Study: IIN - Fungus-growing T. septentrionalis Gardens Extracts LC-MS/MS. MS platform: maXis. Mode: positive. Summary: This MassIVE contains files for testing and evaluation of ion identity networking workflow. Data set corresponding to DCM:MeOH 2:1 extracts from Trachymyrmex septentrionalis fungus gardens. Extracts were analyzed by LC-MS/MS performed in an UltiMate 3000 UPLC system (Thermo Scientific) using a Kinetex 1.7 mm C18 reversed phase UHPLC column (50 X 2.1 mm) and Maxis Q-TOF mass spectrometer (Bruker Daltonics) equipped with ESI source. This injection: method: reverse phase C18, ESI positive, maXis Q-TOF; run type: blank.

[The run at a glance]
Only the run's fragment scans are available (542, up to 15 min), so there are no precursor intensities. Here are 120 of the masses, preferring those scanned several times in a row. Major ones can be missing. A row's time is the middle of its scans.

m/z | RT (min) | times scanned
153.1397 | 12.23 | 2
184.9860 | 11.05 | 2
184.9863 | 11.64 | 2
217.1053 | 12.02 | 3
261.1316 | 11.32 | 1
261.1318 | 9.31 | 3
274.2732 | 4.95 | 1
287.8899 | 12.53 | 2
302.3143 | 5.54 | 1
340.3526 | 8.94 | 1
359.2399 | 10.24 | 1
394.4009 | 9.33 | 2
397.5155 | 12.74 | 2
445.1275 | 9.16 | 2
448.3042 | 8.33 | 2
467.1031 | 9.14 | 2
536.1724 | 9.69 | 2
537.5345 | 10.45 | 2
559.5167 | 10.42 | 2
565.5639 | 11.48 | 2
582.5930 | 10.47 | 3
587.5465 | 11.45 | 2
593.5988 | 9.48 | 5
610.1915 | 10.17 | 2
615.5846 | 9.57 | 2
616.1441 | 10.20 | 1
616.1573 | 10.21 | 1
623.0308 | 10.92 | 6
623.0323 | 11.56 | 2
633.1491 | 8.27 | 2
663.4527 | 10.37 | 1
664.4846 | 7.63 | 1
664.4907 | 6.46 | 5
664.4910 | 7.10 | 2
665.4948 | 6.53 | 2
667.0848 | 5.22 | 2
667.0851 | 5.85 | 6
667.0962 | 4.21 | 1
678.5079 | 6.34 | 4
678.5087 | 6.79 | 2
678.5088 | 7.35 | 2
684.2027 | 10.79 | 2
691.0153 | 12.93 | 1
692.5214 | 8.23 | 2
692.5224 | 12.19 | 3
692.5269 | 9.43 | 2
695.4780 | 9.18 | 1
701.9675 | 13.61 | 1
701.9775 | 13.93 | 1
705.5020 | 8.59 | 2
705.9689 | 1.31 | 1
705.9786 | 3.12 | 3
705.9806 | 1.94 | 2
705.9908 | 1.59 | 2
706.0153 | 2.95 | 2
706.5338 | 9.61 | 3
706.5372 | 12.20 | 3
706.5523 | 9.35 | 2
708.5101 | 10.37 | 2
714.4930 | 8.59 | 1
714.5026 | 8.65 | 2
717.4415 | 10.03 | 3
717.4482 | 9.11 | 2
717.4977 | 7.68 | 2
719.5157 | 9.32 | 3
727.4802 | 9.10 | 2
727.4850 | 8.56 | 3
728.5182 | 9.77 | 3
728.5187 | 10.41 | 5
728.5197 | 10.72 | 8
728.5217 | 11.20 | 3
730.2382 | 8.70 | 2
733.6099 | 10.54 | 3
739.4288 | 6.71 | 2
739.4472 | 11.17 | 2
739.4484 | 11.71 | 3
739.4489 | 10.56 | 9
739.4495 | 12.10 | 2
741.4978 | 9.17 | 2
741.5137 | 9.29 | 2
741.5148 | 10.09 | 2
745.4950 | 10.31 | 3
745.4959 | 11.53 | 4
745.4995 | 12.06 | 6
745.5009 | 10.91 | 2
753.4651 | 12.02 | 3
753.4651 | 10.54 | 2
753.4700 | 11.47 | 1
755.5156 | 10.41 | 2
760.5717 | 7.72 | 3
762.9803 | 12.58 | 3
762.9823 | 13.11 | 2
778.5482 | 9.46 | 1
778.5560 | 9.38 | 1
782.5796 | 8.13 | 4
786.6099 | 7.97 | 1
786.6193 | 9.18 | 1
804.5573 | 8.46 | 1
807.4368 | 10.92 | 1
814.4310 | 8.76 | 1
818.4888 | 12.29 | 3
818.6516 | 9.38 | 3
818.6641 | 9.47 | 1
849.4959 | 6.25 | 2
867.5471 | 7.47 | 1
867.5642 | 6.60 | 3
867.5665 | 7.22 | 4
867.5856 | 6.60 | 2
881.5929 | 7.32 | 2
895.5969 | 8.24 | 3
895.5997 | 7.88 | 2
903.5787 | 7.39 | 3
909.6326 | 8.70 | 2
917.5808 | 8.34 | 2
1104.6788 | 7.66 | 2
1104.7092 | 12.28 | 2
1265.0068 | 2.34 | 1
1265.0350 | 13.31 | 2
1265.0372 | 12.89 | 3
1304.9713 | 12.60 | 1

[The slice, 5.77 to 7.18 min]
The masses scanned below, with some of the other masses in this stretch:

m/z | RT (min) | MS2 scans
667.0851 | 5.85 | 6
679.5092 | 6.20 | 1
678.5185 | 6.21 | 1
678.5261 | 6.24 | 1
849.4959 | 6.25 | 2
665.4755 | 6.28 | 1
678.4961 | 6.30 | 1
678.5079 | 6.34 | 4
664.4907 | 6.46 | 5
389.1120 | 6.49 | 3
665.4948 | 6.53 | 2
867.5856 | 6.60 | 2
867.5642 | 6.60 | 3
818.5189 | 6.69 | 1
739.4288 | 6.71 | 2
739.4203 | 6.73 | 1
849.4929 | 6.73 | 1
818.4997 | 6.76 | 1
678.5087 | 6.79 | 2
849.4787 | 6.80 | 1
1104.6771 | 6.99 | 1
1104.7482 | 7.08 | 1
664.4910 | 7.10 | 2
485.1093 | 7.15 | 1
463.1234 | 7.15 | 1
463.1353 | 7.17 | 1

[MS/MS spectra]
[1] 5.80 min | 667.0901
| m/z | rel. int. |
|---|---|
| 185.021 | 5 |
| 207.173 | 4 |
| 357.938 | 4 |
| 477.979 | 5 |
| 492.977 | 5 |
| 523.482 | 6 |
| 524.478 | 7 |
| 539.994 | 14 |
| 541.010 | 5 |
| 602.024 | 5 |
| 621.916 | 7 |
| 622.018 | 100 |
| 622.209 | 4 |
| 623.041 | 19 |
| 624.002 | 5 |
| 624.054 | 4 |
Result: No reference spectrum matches. No confident formula.

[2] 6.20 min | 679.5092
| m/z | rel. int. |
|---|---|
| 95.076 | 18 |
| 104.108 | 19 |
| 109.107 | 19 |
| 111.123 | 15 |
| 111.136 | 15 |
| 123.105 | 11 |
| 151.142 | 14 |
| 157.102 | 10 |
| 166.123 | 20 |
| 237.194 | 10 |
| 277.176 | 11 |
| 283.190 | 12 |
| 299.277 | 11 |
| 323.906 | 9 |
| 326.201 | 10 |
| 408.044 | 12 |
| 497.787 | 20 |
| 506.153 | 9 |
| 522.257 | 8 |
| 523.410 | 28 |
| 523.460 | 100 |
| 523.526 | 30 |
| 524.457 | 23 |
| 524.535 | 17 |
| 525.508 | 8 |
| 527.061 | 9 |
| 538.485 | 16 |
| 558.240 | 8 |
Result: A weak lead: PE 31:0, C36H72NO8P, [M+H]+. What was isolated is the M+1 isotope of that ion.

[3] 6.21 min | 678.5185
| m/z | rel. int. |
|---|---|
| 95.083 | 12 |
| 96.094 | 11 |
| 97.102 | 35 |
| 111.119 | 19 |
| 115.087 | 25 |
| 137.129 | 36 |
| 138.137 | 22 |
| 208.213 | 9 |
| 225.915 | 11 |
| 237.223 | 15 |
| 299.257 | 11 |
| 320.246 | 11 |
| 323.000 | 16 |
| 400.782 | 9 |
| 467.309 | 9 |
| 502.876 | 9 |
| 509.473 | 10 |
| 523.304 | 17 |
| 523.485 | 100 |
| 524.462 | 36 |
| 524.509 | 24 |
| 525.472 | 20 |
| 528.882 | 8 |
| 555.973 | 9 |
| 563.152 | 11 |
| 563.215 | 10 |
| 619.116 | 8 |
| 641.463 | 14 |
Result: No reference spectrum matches. No confident formula. Small ions: 115.087 C5H11N2O+, 97.102 C7H13+.

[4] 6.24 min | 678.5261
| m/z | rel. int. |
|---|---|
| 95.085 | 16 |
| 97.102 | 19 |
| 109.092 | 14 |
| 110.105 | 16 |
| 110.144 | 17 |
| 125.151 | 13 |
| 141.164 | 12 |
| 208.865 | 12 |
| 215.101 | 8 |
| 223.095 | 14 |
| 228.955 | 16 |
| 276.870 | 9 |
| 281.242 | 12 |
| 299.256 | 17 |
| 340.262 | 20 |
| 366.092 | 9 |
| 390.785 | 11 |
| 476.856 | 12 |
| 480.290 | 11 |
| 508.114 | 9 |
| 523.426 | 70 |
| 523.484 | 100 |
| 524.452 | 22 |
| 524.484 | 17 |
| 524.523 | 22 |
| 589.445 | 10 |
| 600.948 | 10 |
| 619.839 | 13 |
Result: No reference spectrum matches. No confident formula. Small ions: 141.164 C10H21+, 97.102 C7H13+.

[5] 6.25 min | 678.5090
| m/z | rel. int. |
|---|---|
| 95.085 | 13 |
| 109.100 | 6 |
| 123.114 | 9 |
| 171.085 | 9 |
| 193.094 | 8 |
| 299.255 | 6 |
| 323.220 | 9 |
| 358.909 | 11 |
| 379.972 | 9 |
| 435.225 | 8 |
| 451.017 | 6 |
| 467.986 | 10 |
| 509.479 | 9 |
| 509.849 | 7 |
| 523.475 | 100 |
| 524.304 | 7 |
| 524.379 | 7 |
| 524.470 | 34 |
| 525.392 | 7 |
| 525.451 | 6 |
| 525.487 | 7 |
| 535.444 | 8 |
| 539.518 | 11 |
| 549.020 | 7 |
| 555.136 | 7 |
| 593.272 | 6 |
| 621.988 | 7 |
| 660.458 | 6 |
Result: Best ion formula, uncertain: C36H73NO8P+. Class: Glycerophospholipids.
Peak assignments:
- 525.487 C33H65O4+
- 525.451 C32H61O5+
- 525.392 C27H58O7P+
- 524.470 C32H62NO4+
- 523.475 C33H63O4+
- 323.220 C19H31O4+
- 95.085 C7H11+

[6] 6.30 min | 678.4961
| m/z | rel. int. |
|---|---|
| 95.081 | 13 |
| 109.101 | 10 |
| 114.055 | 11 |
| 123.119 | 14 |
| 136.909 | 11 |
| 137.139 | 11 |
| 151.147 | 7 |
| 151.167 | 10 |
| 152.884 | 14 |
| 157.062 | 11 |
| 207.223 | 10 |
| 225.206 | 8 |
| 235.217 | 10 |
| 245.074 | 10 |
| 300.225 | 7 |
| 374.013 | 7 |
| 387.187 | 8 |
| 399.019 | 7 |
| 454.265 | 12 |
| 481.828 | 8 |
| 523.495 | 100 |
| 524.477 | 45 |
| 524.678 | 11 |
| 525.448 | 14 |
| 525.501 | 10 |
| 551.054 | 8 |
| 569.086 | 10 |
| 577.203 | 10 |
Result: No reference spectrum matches. No confident formula. Small ions: 114.055 C5H8NO2+, 109.101 C8H13+.

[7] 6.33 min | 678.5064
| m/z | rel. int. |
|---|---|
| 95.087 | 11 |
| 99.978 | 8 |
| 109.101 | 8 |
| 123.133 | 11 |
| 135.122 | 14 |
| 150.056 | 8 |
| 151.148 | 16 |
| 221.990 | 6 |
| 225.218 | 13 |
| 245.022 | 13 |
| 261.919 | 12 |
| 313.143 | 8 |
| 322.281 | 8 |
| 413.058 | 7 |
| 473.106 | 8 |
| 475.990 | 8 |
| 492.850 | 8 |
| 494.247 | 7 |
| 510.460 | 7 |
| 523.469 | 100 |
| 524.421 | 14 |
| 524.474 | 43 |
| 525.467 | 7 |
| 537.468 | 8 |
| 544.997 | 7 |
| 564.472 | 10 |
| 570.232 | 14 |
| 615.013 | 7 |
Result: Composition C36H73NO8P+; not identified further. Class: Glycerophospholipids.
Peak assignments:
- 564.472 C31H67NO5P+
- 523.469 C33H63O4+
- 151.148 C11H19+
- 150.056 C8H8NO2+
- 109.101 C8H13+

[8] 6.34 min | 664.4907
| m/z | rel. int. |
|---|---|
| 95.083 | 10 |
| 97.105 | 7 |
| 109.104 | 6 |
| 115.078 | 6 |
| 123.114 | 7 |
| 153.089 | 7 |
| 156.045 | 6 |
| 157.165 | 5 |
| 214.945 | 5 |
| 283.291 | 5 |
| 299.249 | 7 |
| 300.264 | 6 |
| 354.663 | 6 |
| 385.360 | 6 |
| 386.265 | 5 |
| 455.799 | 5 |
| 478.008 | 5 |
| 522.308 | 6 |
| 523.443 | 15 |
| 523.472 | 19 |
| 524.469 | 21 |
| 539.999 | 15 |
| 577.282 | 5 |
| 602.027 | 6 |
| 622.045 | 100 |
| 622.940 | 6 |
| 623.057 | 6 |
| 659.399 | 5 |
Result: Best ion formula, uncertain: C35H71NO8P+. Some main peaks are unassigned, so the spectrum may be mixed.

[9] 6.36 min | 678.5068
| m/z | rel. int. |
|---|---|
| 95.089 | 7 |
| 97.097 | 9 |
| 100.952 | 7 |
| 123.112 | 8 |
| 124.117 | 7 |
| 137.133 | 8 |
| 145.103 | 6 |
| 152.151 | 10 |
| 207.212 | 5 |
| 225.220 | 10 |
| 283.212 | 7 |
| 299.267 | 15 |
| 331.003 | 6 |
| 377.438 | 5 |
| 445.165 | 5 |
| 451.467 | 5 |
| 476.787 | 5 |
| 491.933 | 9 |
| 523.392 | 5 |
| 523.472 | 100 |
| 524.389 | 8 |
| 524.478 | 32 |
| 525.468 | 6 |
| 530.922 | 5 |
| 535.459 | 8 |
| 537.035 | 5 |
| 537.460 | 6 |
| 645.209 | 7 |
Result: Ion C36H73NO8P+, likely [M+NH4]+ of C36H69O8P; structure open. Class: Glycerophospholipids.
Peak assignments:
- 537.460 C30H66O5P+
- 523.472 C33H63O4+
- 225.220 C15H29O+
- 207.212 C15H27+
- 137.133 C10H17+

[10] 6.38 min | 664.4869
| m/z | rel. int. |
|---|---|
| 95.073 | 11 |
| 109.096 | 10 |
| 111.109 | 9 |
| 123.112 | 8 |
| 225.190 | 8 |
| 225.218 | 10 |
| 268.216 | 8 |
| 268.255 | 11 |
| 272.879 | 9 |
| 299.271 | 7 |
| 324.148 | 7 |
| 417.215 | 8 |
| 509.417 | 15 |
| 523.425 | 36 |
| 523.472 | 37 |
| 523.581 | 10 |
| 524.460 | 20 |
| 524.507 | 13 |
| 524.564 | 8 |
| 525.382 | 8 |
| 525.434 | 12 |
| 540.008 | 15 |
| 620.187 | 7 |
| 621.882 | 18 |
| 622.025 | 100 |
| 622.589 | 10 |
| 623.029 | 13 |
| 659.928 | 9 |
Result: PE 30:0, C35H70NO8P, [M+H]+; phosphatidylethanolamine by its class-specific fragments.
Peak assignments:
- 523.472 C33H63O4+
- 523.425 C32H60O3P+
- 509.417 C31H57O5+
- 299.271 C22H35+

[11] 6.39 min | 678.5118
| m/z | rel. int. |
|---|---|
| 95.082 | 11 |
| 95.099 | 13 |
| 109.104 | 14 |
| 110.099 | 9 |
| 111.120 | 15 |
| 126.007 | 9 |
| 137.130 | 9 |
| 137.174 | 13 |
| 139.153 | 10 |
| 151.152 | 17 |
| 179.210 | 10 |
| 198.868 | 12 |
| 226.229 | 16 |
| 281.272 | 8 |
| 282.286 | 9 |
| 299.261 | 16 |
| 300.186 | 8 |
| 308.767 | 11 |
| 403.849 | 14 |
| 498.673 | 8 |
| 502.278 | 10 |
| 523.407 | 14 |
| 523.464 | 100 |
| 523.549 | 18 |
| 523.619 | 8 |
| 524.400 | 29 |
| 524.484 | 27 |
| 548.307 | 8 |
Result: Composition C36H73NO8P+; not identified further. A better scan would help confirm this.

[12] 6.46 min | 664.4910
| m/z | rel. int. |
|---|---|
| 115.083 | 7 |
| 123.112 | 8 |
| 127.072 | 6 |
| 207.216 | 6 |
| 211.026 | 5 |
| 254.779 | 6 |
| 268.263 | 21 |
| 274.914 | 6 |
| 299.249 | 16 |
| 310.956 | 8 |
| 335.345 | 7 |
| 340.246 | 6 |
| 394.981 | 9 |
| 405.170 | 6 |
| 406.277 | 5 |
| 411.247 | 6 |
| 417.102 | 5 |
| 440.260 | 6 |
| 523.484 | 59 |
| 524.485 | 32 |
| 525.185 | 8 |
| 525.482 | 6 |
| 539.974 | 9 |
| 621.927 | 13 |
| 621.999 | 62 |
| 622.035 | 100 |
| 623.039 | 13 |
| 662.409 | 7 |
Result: Best ion formula, uncertain: C35H71NO8P+. Some main peaks are unassigned, so the spectrum may be mixed.

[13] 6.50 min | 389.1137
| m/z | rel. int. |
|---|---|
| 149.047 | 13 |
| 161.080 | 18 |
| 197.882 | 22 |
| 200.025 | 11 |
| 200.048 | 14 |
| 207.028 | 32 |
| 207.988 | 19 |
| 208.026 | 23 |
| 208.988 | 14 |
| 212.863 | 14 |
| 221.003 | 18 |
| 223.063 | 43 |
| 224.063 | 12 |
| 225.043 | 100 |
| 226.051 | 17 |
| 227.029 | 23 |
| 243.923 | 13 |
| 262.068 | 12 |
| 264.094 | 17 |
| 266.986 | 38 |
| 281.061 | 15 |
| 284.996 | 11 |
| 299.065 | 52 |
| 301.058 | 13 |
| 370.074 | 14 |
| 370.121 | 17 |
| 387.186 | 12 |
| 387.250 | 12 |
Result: Reads as siloxane background ion.

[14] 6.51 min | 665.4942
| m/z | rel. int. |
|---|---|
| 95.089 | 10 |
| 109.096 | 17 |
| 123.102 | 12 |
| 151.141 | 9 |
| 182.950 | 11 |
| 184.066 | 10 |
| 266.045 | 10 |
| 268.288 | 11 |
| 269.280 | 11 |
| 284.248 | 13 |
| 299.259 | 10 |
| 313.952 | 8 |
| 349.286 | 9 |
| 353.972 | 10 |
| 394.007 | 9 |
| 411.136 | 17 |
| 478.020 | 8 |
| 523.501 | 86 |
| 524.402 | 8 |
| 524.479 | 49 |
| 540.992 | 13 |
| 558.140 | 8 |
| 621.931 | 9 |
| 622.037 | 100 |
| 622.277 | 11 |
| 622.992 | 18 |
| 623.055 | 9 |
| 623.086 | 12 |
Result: Best ion formula, uncertain: C35H71NO8P+. What was isolated is the M+1 isotope of that ion.

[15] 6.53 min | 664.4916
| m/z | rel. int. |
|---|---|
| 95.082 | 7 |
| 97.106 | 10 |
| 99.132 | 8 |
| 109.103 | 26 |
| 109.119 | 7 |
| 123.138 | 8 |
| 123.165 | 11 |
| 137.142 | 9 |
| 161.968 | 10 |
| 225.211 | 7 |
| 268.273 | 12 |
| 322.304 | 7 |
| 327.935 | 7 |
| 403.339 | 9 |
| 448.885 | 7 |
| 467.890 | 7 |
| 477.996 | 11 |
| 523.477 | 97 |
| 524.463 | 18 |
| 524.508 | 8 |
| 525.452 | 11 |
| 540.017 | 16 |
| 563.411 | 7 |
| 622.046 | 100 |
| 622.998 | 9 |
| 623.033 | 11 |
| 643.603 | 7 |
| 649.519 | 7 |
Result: Level 3: PE 30:0 | C35H70NO8P | [M+H]+. Sum composition; the individual chains are not resolved.
Peak assignments:
- 525.452 C32H61O5+
- 403.339 C23H47O5+

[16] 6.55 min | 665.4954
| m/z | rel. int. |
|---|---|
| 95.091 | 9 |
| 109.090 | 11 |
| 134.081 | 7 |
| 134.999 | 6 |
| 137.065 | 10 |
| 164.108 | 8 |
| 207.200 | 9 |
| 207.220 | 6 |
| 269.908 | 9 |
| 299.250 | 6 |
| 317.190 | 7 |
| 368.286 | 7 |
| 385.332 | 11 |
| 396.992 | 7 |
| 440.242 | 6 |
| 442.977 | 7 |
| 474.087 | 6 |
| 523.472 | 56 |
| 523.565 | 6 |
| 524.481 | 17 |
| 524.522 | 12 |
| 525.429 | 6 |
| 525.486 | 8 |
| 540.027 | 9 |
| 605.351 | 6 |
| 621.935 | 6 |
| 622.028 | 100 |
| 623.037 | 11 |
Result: Best ion formula, uncertain: C35H71NO8P+. What was isolated is the M+1 isotope of that ion.

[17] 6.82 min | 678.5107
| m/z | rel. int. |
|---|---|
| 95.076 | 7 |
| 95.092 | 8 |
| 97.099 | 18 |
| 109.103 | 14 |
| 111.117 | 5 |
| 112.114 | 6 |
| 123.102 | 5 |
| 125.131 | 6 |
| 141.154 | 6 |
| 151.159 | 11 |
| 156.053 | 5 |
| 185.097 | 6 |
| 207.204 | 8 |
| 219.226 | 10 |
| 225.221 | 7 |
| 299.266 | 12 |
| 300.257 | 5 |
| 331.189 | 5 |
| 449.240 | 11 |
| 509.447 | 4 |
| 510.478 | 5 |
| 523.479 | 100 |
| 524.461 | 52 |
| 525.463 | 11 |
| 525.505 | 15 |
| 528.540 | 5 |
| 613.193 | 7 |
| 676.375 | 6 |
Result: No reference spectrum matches. No confident formula. Small ions: 125.131 C9H17+, 111.117 C8H15+.

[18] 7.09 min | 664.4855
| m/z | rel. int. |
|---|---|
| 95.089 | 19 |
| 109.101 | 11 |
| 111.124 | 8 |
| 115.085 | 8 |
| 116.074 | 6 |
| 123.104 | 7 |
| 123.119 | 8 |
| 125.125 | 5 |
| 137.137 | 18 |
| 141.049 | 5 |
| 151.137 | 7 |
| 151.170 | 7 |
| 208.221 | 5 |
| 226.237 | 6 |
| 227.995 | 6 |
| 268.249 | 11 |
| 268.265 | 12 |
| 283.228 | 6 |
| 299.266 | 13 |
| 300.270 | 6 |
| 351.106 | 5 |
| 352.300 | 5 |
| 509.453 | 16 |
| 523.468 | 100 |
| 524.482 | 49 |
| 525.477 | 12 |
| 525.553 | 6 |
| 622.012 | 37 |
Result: A weak lead: PE 30:0, C35H70NO8P, [M+H]+.
Peak assignments:
- 523.468 C33H63O4+
- 509.453 C32H61O4+
- 283.228 C17H31O3+
- 268.265 C17H34NO+
- 109.101 C8H13+

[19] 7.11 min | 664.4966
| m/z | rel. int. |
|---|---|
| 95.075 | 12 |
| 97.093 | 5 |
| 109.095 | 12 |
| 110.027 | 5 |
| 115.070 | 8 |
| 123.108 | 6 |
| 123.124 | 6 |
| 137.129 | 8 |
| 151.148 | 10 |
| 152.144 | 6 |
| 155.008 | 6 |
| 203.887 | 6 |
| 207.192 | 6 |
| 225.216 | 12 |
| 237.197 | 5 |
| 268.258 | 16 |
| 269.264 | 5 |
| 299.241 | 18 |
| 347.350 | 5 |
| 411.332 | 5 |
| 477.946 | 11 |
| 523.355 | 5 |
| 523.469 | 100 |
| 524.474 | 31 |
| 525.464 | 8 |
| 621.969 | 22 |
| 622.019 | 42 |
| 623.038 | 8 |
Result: Best ion formula, uncertain: C35H71NO8P+. A better scan would help confirm this. Some main peaks are unassigned, so the spectrum may be mixed.

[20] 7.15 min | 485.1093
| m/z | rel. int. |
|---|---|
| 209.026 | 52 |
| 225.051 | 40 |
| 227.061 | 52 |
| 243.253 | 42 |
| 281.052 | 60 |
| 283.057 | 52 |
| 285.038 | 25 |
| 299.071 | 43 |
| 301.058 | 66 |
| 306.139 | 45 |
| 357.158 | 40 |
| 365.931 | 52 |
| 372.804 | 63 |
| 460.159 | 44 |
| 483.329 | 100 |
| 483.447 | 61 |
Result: Best ion formula, uncertain: C23H21F3N2NaO3S+. This ion alone may not settle the call.
Peak assignments:
- 357.158 C21H20F3N2+

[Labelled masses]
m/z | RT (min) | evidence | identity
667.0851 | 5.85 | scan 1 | not assigned
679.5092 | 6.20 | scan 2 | perhaps an isotope peak of C36H73NO8P+
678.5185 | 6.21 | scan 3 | not assigned
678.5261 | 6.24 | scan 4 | not assigned
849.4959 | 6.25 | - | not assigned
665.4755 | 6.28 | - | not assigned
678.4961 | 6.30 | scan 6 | not assigned
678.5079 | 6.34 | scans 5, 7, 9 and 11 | probably C36H69O8P [M+NH4]+
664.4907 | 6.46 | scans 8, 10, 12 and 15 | PE 30:0, C35H70NO8P [M+H]+
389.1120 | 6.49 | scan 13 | probably a siloxane background ion
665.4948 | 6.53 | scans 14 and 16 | perhaps an isotope peak of C35H71NO8P+
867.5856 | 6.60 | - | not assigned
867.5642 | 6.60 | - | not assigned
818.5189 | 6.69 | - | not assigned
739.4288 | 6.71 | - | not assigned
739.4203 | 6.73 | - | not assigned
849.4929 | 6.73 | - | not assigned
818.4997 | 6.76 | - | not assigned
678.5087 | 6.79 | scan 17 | not assigned
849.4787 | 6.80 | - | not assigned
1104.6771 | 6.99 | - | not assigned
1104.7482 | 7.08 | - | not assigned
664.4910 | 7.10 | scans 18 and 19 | tentatively PE 30:0, C35H70NO8P [M+H]+
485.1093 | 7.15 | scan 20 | tentatively C23H21F3N2NaO3S+
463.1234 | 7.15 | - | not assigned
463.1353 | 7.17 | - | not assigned